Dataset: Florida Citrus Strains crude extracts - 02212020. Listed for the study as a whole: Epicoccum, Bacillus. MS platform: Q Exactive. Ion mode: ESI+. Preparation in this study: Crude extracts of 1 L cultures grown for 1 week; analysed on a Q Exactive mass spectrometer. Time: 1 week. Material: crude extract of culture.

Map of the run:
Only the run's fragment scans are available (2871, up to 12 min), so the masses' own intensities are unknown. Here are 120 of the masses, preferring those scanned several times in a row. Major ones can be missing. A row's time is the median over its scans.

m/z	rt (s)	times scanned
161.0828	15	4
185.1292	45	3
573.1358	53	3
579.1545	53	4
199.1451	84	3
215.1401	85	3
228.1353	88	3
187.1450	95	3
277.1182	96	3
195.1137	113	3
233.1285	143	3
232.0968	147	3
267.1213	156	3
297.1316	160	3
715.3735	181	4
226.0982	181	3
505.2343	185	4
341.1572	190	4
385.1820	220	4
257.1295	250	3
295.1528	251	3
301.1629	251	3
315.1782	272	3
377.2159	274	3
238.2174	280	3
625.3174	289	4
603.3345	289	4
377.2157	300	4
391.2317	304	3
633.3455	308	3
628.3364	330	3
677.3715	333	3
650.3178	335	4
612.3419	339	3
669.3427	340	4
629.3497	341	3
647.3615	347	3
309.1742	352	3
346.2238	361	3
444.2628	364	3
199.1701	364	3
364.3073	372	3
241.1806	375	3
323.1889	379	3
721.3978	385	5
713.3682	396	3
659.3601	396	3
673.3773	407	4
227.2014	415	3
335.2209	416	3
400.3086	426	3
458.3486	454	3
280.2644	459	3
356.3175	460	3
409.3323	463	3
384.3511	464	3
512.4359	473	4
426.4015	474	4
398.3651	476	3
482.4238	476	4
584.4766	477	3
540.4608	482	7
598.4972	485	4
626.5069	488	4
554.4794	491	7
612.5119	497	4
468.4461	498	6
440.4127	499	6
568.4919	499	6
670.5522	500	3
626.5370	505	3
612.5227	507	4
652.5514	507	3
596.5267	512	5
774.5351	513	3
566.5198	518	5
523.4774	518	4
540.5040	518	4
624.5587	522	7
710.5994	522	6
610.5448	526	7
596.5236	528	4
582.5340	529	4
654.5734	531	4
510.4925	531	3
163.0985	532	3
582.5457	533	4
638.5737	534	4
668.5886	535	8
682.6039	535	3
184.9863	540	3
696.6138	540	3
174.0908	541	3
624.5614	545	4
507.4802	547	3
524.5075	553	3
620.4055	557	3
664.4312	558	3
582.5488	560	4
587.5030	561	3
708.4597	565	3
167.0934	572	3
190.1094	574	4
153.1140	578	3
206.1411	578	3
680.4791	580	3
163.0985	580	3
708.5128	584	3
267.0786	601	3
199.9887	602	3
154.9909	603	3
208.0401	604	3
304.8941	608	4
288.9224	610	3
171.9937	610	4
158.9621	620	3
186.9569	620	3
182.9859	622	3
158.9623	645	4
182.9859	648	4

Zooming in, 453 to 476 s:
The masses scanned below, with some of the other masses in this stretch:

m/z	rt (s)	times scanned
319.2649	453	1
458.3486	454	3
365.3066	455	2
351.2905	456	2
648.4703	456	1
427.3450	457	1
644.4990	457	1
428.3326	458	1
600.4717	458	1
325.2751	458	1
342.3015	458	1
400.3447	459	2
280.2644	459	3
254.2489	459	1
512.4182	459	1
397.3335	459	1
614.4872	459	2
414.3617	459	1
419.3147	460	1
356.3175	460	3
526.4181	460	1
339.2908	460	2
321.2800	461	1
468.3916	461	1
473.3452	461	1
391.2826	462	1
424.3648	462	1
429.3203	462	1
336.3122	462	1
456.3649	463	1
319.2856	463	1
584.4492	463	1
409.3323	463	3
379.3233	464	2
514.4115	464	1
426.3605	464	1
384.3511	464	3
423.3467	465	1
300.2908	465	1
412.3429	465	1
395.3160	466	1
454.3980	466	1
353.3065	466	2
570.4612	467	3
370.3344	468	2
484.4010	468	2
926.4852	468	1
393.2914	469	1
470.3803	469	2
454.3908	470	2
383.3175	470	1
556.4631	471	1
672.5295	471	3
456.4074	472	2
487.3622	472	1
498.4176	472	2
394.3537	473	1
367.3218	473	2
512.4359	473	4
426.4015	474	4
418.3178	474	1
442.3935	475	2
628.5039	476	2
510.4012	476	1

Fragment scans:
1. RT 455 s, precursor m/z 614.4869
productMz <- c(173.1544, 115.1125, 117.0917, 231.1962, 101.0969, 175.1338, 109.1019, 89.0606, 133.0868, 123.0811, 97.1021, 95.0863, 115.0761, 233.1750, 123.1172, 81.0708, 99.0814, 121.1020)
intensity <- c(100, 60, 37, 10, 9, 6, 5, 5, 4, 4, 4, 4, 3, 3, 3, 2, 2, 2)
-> Ion C31H68NO10+, likely [M+NH4]+ of C31H64O10; structure open. (p = 0.96). Class: Organooxygen compounds.
Peak assignments: 89.0606 C4H9O2+ | 97.1021 C7H13+ | 101.0969 C6H13O+ | 109.1019 C8H13+ | 115.1125 C7H15O+ | 117.0917 C6H13O2+ | 123.0811 C8H11O+ | 133.0868 C6H13O3+ | 173.1544 C10H21O2+ | 175.1338 C9H19O3+ | 231.1962 C13H27O3+
Ranked candidates for C31H64O10 [M+NH4]+: CCCCOCC(C)OCC(C)OCC(C)OCC(C)OCC(C)OCC(C)OCC(C)OCC(C)OCC(C)O: 43% | CCCCOC(C)COC(C)COC(C)COC(C)COC(C)COC(C)COC(C)COC(C)COC(C)CO: 14% | other: 43%

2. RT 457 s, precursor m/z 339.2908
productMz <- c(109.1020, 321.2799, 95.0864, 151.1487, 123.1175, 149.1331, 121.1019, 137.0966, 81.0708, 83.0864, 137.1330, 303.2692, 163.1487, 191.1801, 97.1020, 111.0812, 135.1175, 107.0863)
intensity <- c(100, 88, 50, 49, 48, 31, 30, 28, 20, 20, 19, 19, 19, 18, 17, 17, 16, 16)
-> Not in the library, but it fragments like FA 18:2 offset by +58.0419 = +C3H6O. 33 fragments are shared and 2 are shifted. Formula C21H38O3, [M+H]+. The scaffold is a hypothesis.
Peak assignments: 81.0708 C6H9+ | 83.0864 C6H11+ | 95.0864 C7H11+ | 97.1020 C7H13+ | 107.0863 C8H11+ | 109.1020 C8H13+ | 111.0812 C7H11O+ | 121.1019 C9H13+ | 123.1175 C9H15+ | 135.1175 C10H15+ | 137.0966 C9H13O+ | 137.1330 C10H17+ | 149.1331 C11H17+ (C10H22O3 lost) | 151.1487 C11H19+ (C10H20O3 lost) | 163.1487 C12H19+ (C9H20O3 lost) | 303.2692 C21H35O+ (2 H2O lost) | 321.2799 C21H37O2+ (H2O lost)

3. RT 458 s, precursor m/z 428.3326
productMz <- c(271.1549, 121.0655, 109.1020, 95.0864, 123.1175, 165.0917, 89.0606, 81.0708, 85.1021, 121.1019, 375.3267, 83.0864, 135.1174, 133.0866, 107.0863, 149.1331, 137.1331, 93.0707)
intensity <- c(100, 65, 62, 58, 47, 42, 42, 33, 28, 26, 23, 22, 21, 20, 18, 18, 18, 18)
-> By mass alone: 149.1331 C11H17+, 137.1331 C10H17+, 135.1174 C10H15+, 133.0866 C6H13O3+, 123.1175 C9H15+, 121.1019 C9H13+, 121.0655 C8H9O+, 109.1020 C8H13+, 107.0863 C8H11+, 95.0864 C7H11+, 93.0707 C7H9+, 89.0606 C4H9O2+, 85.1021 C6H13+, 83.0864 C6H11+, 81.0708 C6H9+. Often a marker: 133.0866 (polyethylene glycol unit), 89.0606 (polyethylene glycol unit); isomers are possible.

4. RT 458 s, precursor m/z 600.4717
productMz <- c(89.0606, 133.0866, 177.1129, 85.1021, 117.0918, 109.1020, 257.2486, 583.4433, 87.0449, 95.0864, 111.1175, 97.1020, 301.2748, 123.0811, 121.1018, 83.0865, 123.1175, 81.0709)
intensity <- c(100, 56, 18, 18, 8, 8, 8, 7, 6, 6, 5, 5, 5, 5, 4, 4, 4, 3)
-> Ion C30H66NO10+, likely [M+NH4]+ of C30H62O10; structure open. (p = 0.94). Class: Organooxygen compounds.
Peak assignments: 85.1021 C6H13+ | 87.0449 C4H7O2+ | 89.0606 C4H9O2+ | 95.0864 C7H11+ | 97.1020 C7H13+ | 109.1020 C8H13+ | 111.1175 C8H15+ | 117.0918 C6H13O2+ | 121.1018 C9H13+ | 123.0811 C8H11O+ | 133.0866 C6H13O3+ | 177.1129 C8H17O4+ | 257.2486 C16H33O2+ | 301.2748 C18H37O3+ | 583.4433 C30H63O10+ (NH3 lost)
Ranked candidates for C30H62O10 [M+NH4]+: CCCCCCCCCCOCC(C)OCC(C)OCCOCCOCCOCCOCCOCCOCCO: 51% | Polidocanol, CCCCCCCCCCCCOCCOCCOCCOCCOCCOCCOCCOCCOCCO: 3% | other: 46%

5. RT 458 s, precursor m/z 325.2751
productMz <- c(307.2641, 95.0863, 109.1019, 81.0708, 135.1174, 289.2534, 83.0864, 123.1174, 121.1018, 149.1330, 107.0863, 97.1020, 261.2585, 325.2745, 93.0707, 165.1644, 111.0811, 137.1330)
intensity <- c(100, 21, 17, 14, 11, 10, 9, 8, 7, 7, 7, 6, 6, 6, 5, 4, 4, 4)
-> The ion is C20H37O3+. (p = 1.00).
Peak assignments: 81.0708 C6H9+ | 83.0864 C6H11+ | 93.0707 C7H9+ | 95.0863 C7H11+ | 97.1020 C7H13+ | 107.0863 C8H11+ | 109.1019 C8H13+ | 121.1018 C9H13+ | 123.1174 C9H15+ | 135.1174 C10H15+ (C10H22O3 lost) | 149.1330 C11H17+ (C9H20O3 lost) | 165.1644 C12H21+ (C8H16O3 lost) | 261.2585 C19H33+ (CH2O2 + H2O lost) | 289.2534 C20H33O+ (2 H2O lost) | 307.2641 C20H35O2+ (H2O lost) | 325.2745 C20H37O3+ (precursor)

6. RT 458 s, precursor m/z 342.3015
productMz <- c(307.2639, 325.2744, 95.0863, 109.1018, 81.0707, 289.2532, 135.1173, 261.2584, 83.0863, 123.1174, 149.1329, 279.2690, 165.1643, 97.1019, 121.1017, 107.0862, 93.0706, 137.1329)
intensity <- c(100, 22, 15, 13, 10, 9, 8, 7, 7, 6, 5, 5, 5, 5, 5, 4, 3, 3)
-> A weak lead: FA 20:2;O, C20H36O3, [M+NH4]+. (p = 0.51).
Peak assignments: 81.0707 C6H9+ | 83.0863 C6H11+ | 95.0863 C7H11+ | 97.1019 C7H13+ | 107.0862 C8H11+ | 109.1018 C8H13+ | 121.1017 C9H13+ | 123.1174 C9H15+ | 135.1173 C10H15+ | 149.1329 C11H17+ | 165.1643 C12H21+ (C8H19NO3 lost) | 261.2584 C19H33+ | 279.2690 C19H35O+ (CH5NO2 lost) | 289.2532 C20H33O+ (2 H2O + NH3 lost) | 307.2639 C20H35O2+ (H2O + NH3 lost) | 325.2744 C20H37O3+ (NH3 lost)

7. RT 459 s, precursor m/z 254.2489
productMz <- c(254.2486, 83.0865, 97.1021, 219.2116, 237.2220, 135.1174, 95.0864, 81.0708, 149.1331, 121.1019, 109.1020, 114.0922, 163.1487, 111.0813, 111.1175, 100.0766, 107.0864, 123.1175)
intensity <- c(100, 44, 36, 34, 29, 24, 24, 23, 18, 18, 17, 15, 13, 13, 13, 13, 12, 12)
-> Ion C16H32NO+, likely [M+H]+ of C16H31NO; structure open. (p = 0.73). Class: Fatty Acyls.
Peak assignments: 81.0708 C6H9+ (C10H23NO lost) | 83.0865 C6H11+ (C10H21NO lost) | 95.0864 C7H11+ (C9H21NO lost) | 97.1021 C7H13+ (C9H19NO lost) | 100.0766 C5H10NO+ (C11H22 lost) | 107.0864 C8H11+ | 109.1020 C8H13+ (C8H19NO lost) | 111.0813 C7H11O+ (C9H21N lost) | 111.1175 C8H15+ (C8H17NO lost) | 114.0922 C6H12NO+ (C10H20 lost) | 121.1019 C9H13+ | 123.1175 C9H15+ (C7H17NO lost) | 135.1174 C10H15+ | 219.2116 C16H27+ (H2O + NH3 lost) | 237.2220 C16H29O+ (NH3 lost) | 254.2486 C16H32NO+ (precursor)

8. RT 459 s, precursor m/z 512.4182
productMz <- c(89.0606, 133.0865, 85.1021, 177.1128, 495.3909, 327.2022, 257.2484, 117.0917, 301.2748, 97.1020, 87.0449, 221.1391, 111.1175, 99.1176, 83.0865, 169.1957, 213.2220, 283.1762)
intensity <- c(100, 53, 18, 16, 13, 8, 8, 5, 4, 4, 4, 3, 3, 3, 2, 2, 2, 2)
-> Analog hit: Polidocanol | CCCCCCCCCCCCOCCOCCOCCOCCOCCOCCOCCOCCOCCO | [M+NH4]+ | delta -88.0524 | -C4H8O2. 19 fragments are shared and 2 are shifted. So [M+NH4]+ of C26H54O8. Treat the relationship as a lead only.
Peak assignments: 83.0865 C6H11+ | 85.1021 C6H13+ | 87.0449 C4H7O2+ | 89.0606 C4H9O2+ | 97.1020 C7H13+ | 99.1176 C7H15+ | 111.1175 C8H15+ | 117.0917 C6H13O2+ | 133.0865 C6H13O3+ | 169.1957 C12H25+ | 177.1128 C8H17O4+ | 213.2220 C14H29O+ | 221.1391 C10H21O5+ | 257.2484 C16H33O2+ | 283.1762 C12H27O7+ | 327.2022 C14H31O8+ (C12H27N lost) | 495.3909 C26H55O8+ (NH3 lost)

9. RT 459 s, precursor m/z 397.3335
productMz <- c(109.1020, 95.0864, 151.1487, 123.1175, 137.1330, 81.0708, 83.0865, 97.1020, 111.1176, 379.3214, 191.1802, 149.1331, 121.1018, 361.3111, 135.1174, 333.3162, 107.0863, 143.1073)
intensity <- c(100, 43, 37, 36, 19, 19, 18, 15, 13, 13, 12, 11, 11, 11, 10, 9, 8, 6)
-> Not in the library, but it fragments like FA 20:2 offset by +88.0524 = +C4H8O2. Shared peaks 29, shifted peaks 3. So [M+H]+ of C24H44O4. The scaffold is a hypothesis.
Peak assignments: 81.0708 C6H9+ | 83.0865 C6H11+ | 95.0864 C7H11+ | 97.1020 C7H13+ | 107.0863 C8H11+ | 109.1020 C8H13+ | 111.1176 C8H15+ | 121.1018 C9H13+ | 123.1175 C9H15+ | 135.1174 C10H15+ | 137.1330 C10H17+ | 149.1331 C11H17+ | 151.1487 C11H19+ | 191.1802 C14H23+ | 361.3111 C24H41O2+ (2 H2O lost) | 379.3214 C24H43O3+ (H2O lost)

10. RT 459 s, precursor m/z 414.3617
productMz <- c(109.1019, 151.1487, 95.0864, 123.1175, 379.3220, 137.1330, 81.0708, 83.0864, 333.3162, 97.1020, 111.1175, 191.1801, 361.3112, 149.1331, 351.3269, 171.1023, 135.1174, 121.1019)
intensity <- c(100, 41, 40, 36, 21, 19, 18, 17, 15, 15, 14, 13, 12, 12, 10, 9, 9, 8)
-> Elutes with scan 9, and the two masses fit one molecule, C24H44O4, as [M+H]+ there and [M+NH4]+ here. That would make the ion C24H48NO4+.
Peak assignments: 81.0708 C6H9+ | 83.0864 C6H11+ | 95.0864 C7H11+ | 97.1020 C7H13+ | 109.1019 C8H13+ | 111.1175 C8H15+ | 121.1019 C9H13+ | 123.1175 C9H15+ | 135.1174 C10H15+ | 137.1330 C10H17+ | 149.1331 C11H17+ | 151.1487 C11H19+ | 171.1023 C9H15O3+ | 191.1801 C14H23+ | 333.3162 C23H41O+ | 351.3269 C23H43O2+ (CH5NO2 lost) | 361.3112 C24H41O2+ (2 H2O + NH3 lost) | 379.3220 C24H43O3+ (H2O + NH3 lost)

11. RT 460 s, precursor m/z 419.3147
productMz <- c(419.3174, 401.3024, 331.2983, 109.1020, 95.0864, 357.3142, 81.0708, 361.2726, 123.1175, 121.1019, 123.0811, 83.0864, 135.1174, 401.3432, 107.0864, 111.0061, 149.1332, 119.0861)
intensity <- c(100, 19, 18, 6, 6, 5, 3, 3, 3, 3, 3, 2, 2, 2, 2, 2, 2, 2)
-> Appears at about the same time as scan 9, and the two masses fit one molecule, C24H44O4, as [M+H]+ there and [M+Na]+ here. So this ion is probably C24H44NaO4+.
Peak assignments: 81.0708 C6H9+ | 83.0864 C6H11+ | 95.0864 C7H11+ | 107.0864 C8H11+ | 109.1020 C8H13+ | 111.0061 C3H4NaO3+ | 119.0861 C9H11+ | 121.1019 C9H13+ | 123.0811 C8H11O+ | 123.1175 C9H15+ | 135.1174 C10H15+ | 149.1332 C11H17+ | 331.2983 C21H40NaO+ (C3H4O3 lost) | 357.3142 C23H42NaO+ (CH2O3 lost) | 361.2726 C21H38NaO3+ (C3H6O lost) | 419.3174 C24H44NaO4+ (precursor)

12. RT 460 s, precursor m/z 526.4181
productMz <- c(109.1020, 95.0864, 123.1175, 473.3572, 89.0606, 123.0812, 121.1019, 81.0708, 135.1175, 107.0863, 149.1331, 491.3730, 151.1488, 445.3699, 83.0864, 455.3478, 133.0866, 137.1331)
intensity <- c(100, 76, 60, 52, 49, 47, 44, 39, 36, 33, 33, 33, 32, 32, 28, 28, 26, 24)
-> By mass alone: 151.1488 C11H19+, 149.1331 C11H17+, 137.1331 C10H17+, 135.1175 C10H15+, 133.0866 C6H13O3+, 123.1175 C9H15+, 123.0812 C8H11O+, 121.1019 C9H13+, 109.1020 C8H13+, 107.0863 C8H11+, 95.0864 C7H11+, 89.0606 C4H9O2+, 83.0864 C6H11+, 81.0708 C6H9+. Often a marker: 133.0866 (polyethylene glycol unit), 89.0606 (polyethylene glycol unit); isomers are possible.

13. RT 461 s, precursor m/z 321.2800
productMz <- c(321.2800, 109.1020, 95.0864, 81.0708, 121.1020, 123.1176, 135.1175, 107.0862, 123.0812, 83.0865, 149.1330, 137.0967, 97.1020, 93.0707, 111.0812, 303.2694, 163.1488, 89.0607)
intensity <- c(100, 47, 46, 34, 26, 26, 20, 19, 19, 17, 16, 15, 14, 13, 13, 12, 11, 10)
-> Elutes with scan 2, and the two masses fit one molecule, C21H38O3, as [M+H]+ there and [M+H-H2O]+ here. So this ion is probably C21H37O2+.
Peak assignments: 81.0708 C6H9+ | 83.0865 C6H11+ | 93.0707 C7H9+ | 95.0864 C7H11+ | 97.1020 C7H13+ | 107.0862 C8H11+ | 109.1020 C8H13+ | 111.0812 C7H11O+ | 121.1020 C9H13+ | 123.0812 C8H11O+ (C13H26O lost) | 123.1176 C9H15+ (C12H22O2 lost) | 135.1175 C10H15+ (C11H22O2 lost) | 137.0967 C9H13O+ (C12H24O lost) | 149.1330 C11H17+ (C10H20O2 lost) | 163.1488 C12H19+ (C9H18O2 lost) | 303.2694 C21H35O+ (H2O lost) | 321.2800 C21H37O2+ (precursor)

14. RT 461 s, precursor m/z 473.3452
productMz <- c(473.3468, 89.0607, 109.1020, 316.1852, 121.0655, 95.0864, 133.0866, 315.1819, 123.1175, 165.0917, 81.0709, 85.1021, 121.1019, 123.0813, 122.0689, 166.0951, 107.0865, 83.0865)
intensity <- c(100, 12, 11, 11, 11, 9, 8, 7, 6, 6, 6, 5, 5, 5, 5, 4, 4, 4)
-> Ion C24H50NaO7+, likely [M+Na]+ of C24H50O7; structure open. (p = 0.72). Class: Organooxygen compounds. This ion alone may not settle the call.
Peak assignments: 81.0709 C6H9+ | 83.0865 C6H11+ | 85.1021 C6H13+ | 95.0864 C7H11+ | 107.0865 C8H11+ | 109.1020 C8H13+ | 121.0655 C8H9O+ | 121.1019 C9H13+ | 123.0813 C8H11O+ | 123.1175 C9H15+ | 165.0917 C10H13O2+ | 473.3468 C24H50NaO7+ (precursor)

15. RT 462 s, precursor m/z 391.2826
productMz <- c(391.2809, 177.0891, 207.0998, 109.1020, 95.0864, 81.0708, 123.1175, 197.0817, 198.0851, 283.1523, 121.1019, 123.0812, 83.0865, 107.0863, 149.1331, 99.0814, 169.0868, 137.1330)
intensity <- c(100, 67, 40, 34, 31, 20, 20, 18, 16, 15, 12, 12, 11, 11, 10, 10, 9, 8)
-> By mass alone: 149.1331 C11H17+, 137.1330 C10H17+, 123.1175 C9H15+, 123.0812 C8H11O+, 121.1019 C9H13+, 109.1020 C8H13+, 107.0863 C8H11+, 99.0814 C6H11O+, 95.0864 C7H11+, 83.0865 C6H11+, 81.0708 C6H9+.

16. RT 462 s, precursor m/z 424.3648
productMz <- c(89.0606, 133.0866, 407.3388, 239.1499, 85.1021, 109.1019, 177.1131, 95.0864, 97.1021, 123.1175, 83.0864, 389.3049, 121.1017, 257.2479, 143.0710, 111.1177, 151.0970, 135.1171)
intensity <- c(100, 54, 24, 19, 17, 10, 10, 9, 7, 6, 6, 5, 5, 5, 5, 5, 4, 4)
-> [M+NH4]+ of C22H46O6: Laureth-5, CCCCCCCCCCCCOCCOCCOCCOCCOCCO, or an isomer much like it. (p = 0.91). Class: Organooxygen compounds.
Peak assignments: 83.0864 C6H11+ | 85.1021 C6H13+ | 95.0864 C7H11+ | 97.1021 C7H13+ | 109.1019 C8H13+ | 111.1177 C8H15+ | 121.1017 C9H13+ | 123.1175 C9H15+ | 135.1171 C10H15+ | 143.0710 C7H11O3+ | 151.0970 C6H15O4+ | 239.1499 C10H23O6+ (C12H27N lost) | 407.3388 C22H47O6+ (NH3 lost)
Ranked candidates for C22H46O6 [M+NH4]+: Laureth-5, CCCCCCCCCCCCOCCOCCOCCOCCOCCO: 39% | other: 61%

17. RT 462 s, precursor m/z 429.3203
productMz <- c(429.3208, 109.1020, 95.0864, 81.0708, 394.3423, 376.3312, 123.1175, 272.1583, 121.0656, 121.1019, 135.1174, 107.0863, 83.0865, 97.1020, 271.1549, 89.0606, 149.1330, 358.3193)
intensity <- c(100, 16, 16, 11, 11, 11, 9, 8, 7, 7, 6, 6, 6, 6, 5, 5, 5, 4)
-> Comes out with scan 16, and the two masses fit one molecule, C22H46O6, as [M+NH4]+ there and [M+Na]+ here. [M+Na]+ of C22H46O6; probably Laureth-5, CCCCCCCCCCCCOCCOCCOCCOCCOCCO or a near isomer. (p = 0.76). Class: Organooxygen compounds. This ion alone may not settle the call.
Peak assignments: 81.0708 C6H9+ | 83.0865 C6H11+ | 95.0864 C7H11+ | 97.1020 C7H13+ | 107.0863 C8H11+ | 109.1020 C8H13+ | 121.0656 C8H9O+ | 121.1019 C9H13+ | 123.1175 C9H15+ | 135.1174 C10H15+ | 149.1330 C11H17+ | 429.3208 C22H46NaO6+ (precursor)

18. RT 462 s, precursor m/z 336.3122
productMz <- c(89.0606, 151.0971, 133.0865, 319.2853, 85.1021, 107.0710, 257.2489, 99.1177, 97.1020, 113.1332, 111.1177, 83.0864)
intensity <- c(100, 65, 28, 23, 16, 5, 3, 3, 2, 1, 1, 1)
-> [M+NH4]+ of C18H38O4; probably Triethylene Glycol Monododecyl Ether, CCCCCCCCCCCCOCCOCCOCCO or a near isomer. (p = 0.72). Class: Organooxygen compounds.
Peak assignments: 85.1021 C6H13+ | 107.0710 C4H11O3+ | 151.0971 C6H15O4+ (C12H27N lost) | 319.2853 C18H39O4+ (NH3 lost)

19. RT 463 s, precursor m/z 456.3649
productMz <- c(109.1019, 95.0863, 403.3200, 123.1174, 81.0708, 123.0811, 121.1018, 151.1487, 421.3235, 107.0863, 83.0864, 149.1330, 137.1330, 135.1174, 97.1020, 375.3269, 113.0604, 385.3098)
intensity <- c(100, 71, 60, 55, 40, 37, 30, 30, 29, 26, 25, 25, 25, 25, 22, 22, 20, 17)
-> By mass alone: 151.1487 C11H19+, 149.1330 C11H17+, 137.1330 C10H17+, 135.1174 C10H15+, 123.1174 C9H15+, 123.0811 C8H11O+, 121.1018 C9H13+, 113.0604 C6H9O2+, 109.1019 C8H13+, 107.0863 C8H11+, 97.1020 C7H13+, 95.0863 C7H11+, 83.0864 C6H11+, 81.0708 C6H9+.

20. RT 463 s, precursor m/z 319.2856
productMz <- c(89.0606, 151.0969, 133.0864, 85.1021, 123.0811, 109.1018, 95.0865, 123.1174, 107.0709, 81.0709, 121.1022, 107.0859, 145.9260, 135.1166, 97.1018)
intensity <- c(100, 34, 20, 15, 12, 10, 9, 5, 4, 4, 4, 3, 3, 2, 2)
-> Comes out with scan 18, and together they fit one molecule, C18H38O4, as [M+NH4]+ there and [M+H]+ here. Formula C18H38O4, ion [M+H]+. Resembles Triethylene Glycol Monododecyl Ether (CCCCCCCCCCCCOCCOCCOCCO) but not peak for peak; possibly an isomer. The spectrum does not place double bonds or branches.
Peak assignments: 85.1021 C6H13+ | 97.1018 C7H13+ | 107.0709 C4H11O3+ | 151.0969 C6H15O4+ (C12H24 lost)

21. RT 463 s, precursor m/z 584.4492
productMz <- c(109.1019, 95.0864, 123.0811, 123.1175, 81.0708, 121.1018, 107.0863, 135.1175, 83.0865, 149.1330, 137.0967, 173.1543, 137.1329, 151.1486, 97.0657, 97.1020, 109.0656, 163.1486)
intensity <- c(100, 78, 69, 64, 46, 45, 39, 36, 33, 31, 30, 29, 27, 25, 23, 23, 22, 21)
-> Tentative formulas, best first: C40H58NO2+ 0.77. If C40H58NO2+: peaks explained: 173.1543 C10H21O2+, 163.1486 C12H19+, 151.1486 C11H19+, 149.1330 C11H17+, 137.1329 C10H17+, 137.0967 C9H13O+, 135.1175 C10H15+, 123.1175 C9H15+, 123.0811 C8H11O+, 121.1018 C9H13+, 109.1019 C8H13+, 109.0656 C7H9O+, 107.0863 C8H11+, 97.1020 C7H13+, 97.0657 C6H9O+, 95.0864 C7H11+, 83.0865 C6H11+, 81.0708 C6H9+.

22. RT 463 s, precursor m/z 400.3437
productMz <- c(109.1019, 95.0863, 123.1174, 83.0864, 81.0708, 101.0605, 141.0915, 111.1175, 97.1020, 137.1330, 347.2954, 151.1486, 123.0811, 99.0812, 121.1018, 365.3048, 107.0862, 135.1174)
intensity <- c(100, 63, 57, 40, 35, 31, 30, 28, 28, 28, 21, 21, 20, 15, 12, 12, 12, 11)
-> Ion C23H46NO4+, likely [M+NH4]+ of C23H42O4; structure open. (p = 0.93).
Peak assignments: 81.0708 C6H9+ | 83.0864 C6H11+ | 95.0863 C7H11+ | 97.1020 C7H13+ | 99.0812 C6H11O+ | 101.0605 C5H9O2+ | 107.0862 C8H11+ | 109.1019 C8H13+ | 111.1175 C8H15+ | 121.1018 C9H13+ | 123.0811 C8H11O+ | 123.1174 C9H15+ | 135.1174 C10H15+ | 137.1330 C10H17+ | 141.0915 C8H13O2+ | 151.1486 C11H19+ | 347.2954 C23H39O2+ (2 H2O + NH3 lost)

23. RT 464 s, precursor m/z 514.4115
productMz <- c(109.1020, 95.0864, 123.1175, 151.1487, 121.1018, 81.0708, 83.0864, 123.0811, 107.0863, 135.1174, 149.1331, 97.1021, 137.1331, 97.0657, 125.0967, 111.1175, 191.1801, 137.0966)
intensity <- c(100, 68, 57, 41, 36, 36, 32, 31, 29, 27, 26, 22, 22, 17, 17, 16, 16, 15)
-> Ion C29H56NO6+, likely [M+NH4]+ of C29H52O6; structure open. (p = 0.94).
Peak assignments: 81.0708 C6H9+ | 83.0864 C6H11+ | 95.0864 C7H11+ | 97.0657 C6H9O+ | 97.1021 C7H13+ | 107.0863 C8H11+ | 109.1020 C8H13+ | 111.1175 C8H15+ | 121.1018 C9H13+ | 123.0811 C8H11O+ | 123.1175 C9H15+ | 125.0967 C8H13O+ | 135.1174 C10H15+ | 137.0966 C9H13O+ | 137.1331 C10H17+ | 149.1331 C11H17+ | 151.1487 C11H19+ | 191.1801 C14H23+

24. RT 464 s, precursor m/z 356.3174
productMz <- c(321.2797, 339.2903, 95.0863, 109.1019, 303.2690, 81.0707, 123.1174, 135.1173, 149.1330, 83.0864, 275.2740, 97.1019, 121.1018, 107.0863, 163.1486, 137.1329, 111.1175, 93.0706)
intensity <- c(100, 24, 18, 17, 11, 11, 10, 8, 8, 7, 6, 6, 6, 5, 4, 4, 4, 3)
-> Comes out with scan 2, and together they fit one molecule, C21H38O3, as [M+H]+ there and [M+NH4]+ here. The ion is then C21H42NO3+.
Peak assignments: 81.0707 C6H9+ | 83.0864 C6H11+ | 95.0863 C7H11+ | 97.1019 C7H13+ | 107.0863 C8H11+ | 109.1019 C8H13+ | 121.1018 C9H13+ | 123.1174 C9H15+ | 135.1173 C10H15+ | 137.1329 C10H17+ | 149.1330 C11H17+ | 163.1486 C12H19+ | 275.2740 C20H35+ | 303.2690 C21H35O+ (2 H2O + NH3 lost) | 321.2797 C21H37O2+ (H2O + NH3 lost) | 339.2903 C21H39O3+ (NH3 lost)

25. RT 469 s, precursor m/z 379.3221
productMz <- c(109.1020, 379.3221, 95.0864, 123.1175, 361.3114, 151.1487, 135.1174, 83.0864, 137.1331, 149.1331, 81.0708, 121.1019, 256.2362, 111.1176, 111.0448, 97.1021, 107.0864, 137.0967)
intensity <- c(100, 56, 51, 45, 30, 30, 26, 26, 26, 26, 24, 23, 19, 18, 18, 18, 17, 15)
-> Elutes with scan 9, and together they fit one molecule, C24H44O4, as [M+H]+ there and [M+H-H2O]+ here. So this ion is probably C24H43O3+.
Peak assignments: 81.0708 C6H9+ | 83.0864 C6H11+ | 95.0864 C7H11+ | 97.1021 C7H13+ | 107.0864 C8H11+ | 109.1020 C8H13+ | 111.0448 C6H7O2+ | 111.1176 C8H15+ | 121.1019 C9H13+ | 123.1175 C9H15+ | 135.1174 C10H15+ | 137.0967 C9H13O+ | 137.1331 C10H17+ | 149.1331 C11H17+ | 151.1487 C11H19+ | 361.3114 C24H41O2+ (H2O lost) | 379.3221 C24H43O3+ (precursor)

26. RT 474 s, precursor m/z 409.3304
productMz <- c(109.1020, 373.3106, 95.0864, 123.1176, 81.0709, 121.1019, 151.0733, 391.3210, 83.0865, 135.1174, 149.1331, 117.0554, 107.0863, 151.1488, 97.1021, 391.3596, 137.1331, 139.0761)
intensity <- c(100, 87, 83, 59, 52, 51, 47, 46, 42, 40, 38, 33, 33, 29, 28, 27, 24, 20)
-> The ion is C25H45O4+. (p = 0.94).
Peak assignments: 81.0709 C6H9+ | 83.0865 C6H11+ | 95.0864 C7H11+ | 97.1021 C7H13+ | 107.0863 C8H11+ | 109.1020 C8H13+ | 117.0554 C5H9O3+ | 121.1019 C9H13+ | 123.1176 C9H15+ | 135.1174 C10H15+ | 137.1331 C10H17+ | 139.0761 C8H11O2+ | 149.1331 C11H17+ | 151.1488 C11H19+ | 373.3106 C25H41O2+ (2 H2O lost) | 391.3210 C25H43O3+ (H2O lost)

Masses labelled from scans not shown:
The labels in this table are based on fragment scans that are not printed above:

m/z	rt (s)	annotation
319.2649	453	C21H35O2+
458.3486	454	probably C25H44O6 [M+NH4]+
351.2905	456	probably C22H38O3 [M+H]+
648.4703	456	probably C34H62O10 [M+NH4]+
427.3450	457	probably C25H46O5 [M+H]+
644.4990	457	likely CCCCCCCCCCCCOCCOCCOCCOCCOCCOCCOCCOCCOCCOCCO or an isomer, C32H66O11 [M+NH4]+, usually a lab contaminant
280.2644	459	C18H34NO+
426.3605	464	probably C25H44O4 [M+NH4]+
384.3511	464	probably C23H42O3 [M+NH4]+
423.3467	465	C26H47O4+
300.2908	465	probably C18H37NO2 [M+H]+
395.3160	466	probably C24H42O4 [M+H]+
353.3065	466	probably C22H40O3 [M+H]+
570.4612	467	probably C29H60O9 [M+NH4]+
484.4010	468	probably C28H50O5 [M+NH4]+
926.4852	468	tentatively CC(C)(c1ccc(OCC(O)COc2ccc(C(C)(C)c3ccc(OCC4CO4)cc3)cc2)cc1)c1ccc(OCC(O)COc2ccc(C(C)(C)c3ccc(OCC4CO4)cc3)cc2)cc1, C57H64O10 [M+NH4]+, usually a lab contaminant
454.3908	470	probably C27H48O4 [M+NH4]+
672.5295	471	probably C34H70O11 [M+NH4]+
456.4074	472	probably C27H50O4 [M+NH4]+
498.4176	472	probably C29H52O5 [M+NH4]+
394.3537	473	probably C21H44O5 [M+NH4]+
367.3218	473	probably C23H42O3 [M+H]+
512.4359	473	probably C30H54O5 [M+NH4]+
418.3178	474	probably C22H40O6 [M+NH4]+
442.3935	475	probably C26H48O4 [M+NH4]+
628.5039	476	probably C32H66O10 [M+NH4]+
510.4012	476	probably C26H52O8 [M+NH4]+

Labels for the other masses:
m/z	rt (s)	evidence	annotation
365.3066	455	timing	probably [M+H-H2O]+ of the molecule that gives 400.3447 (C23H42O4)
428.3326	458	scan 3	no label
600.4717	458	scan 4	probably C30H62O10 [M+NH4]+, in a PEG-type series, so probably a contaminant
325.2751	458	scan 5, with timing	probably [M+H]+ of the molecule that gives 342.3015 (tentatively FA 20:2;O)
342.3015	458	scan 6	tentatively FA 20:2;O, C20H36O3 [M+NH4]+
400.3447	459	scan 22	probably C23H42O4 [M+NH4]+
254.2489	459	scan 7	probably C16H31NO [M+H]+
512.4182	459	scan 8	probably C26H54O8 [M+NH4]+, in a PEG-type series, so probably a contaminant
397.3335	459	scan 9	probably C24H44O4 [M+H]+
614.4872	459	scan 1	probably C31H64O10 [M+NH4]+
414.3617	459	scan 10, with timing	probably [M+NH4]+ of the molecule that gives 397.3335 (C24H44O4)
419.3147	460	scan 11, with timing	probably [M+Na]+ of the molecule that gives 397.3335 (C24H44O4)
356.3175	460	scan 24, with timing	probably [M+NH4]+ of the molecule that gives 339.2908 (C21H38O3)
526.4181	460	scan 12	no label
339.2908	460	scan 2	probably C21H38O3 [M+H]+
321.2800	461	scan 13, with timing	probably [M+H-H2O]+ of the molecule that gives 339.2908 (C21H38O3)
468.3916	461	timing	probably [M+NH4]+ of the molecule that gives 473.3452 (C24H50O7)
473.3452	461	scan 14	probably C24H50O7 [M+Na]+
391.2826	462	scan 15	no label
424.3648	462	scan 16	Laureth-5 or an isomer, C22H46O6 [M+NH4]+, usually a lab contaminant
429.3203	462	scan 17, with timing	probably [M+Na]+ of the molecule that gives 424.3648 (Laureth-5 or an isomer), usually a lab contaminant
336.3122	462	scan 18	likely Triethylene Glycol Monododecyl Ether or an isomer, C18H38O4 [M+NH4]+, usually a lab contaminant
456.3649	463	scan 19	no label
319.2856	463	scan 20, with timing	probably [M+H]+ of the molecule that gives 336.3122 (likely Triethylene Glycol Monododecyl Ether or an isomer), usually a lab contaminant
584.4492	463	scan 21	no label
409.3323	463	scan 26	C25H45O4+
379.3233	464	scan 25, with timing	probably [M+H-H2O]+ of the molecule that gives 397.3335 (C24H44O4)
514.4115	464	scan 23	probably C29H52O6 [M+NH4]+
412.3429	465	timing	probably [M+NH4]+ of the molecule that gives 395.3160 (C24H42O4)
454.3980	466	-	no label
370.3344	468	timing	probably [M+NH4]+ of the molecule that gives 353.3065 (C22H40O3)
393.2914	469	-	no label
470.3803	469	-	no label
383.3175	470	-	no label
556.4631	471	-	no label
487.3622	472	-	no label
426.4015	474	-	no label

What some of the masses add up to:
- At 458 s, 2 masses probably come from one molecule, tentatively FA 20:2;O (C20H36O3): 342.3015 [M+NH4]+ and 325.2751 [M+H]+.
- At 459 s, 2 masses probably come from one molecule, C23H42O4: 400.3447 [M+NH4]+ and 365.3066 [M+H-H2O]+.
- At 459 s, 4 masses probably come from one molecule, C24H44O4: 397.3335 [M+H]+, 419.3147 [M+Na]+, 414.3617 [M+NH4]+ and 379.3233 [M+H-H2O]+.
- At 460 s, 3 masses probably come from one molecule, C21H38O3: 339.2908 [M+H]+, 356.3175 [M+NH4]+ and 321.2800 [M+H-H2O]+.
- At 461 s, 2 masses probably come from one molecule, C24H50O7: 473.3452 [M+Na]+ and 468.3916 [M+NH4]+.
- At 462 s, 2 masses probably come from one molecule, Laureth-5 or an isomer (C22H46O6), usually a lab contaminant: 424.3648 [M+NH4]+ and 429.3203 [M+Na]+.
- At 462 s, 2 masses probably come from one molecule, likely Triethylene Glycol Monododecyl Ether or an isomer (C18H38O4), usually a lab contaminant: 336.3122 [M+NH4]+ and 319.2856 [M+H]+.
- At 466 s, 2 masses probably come from one molecule, C24H42O4: 395.3160 [M+H]+ and 412.3429 [M+NH4]+.
- At 466 s, 2 masses probably come from one molecule, C22H40O3: 353.3065 [M+H]+ and 370.3344 [M+NH4]+.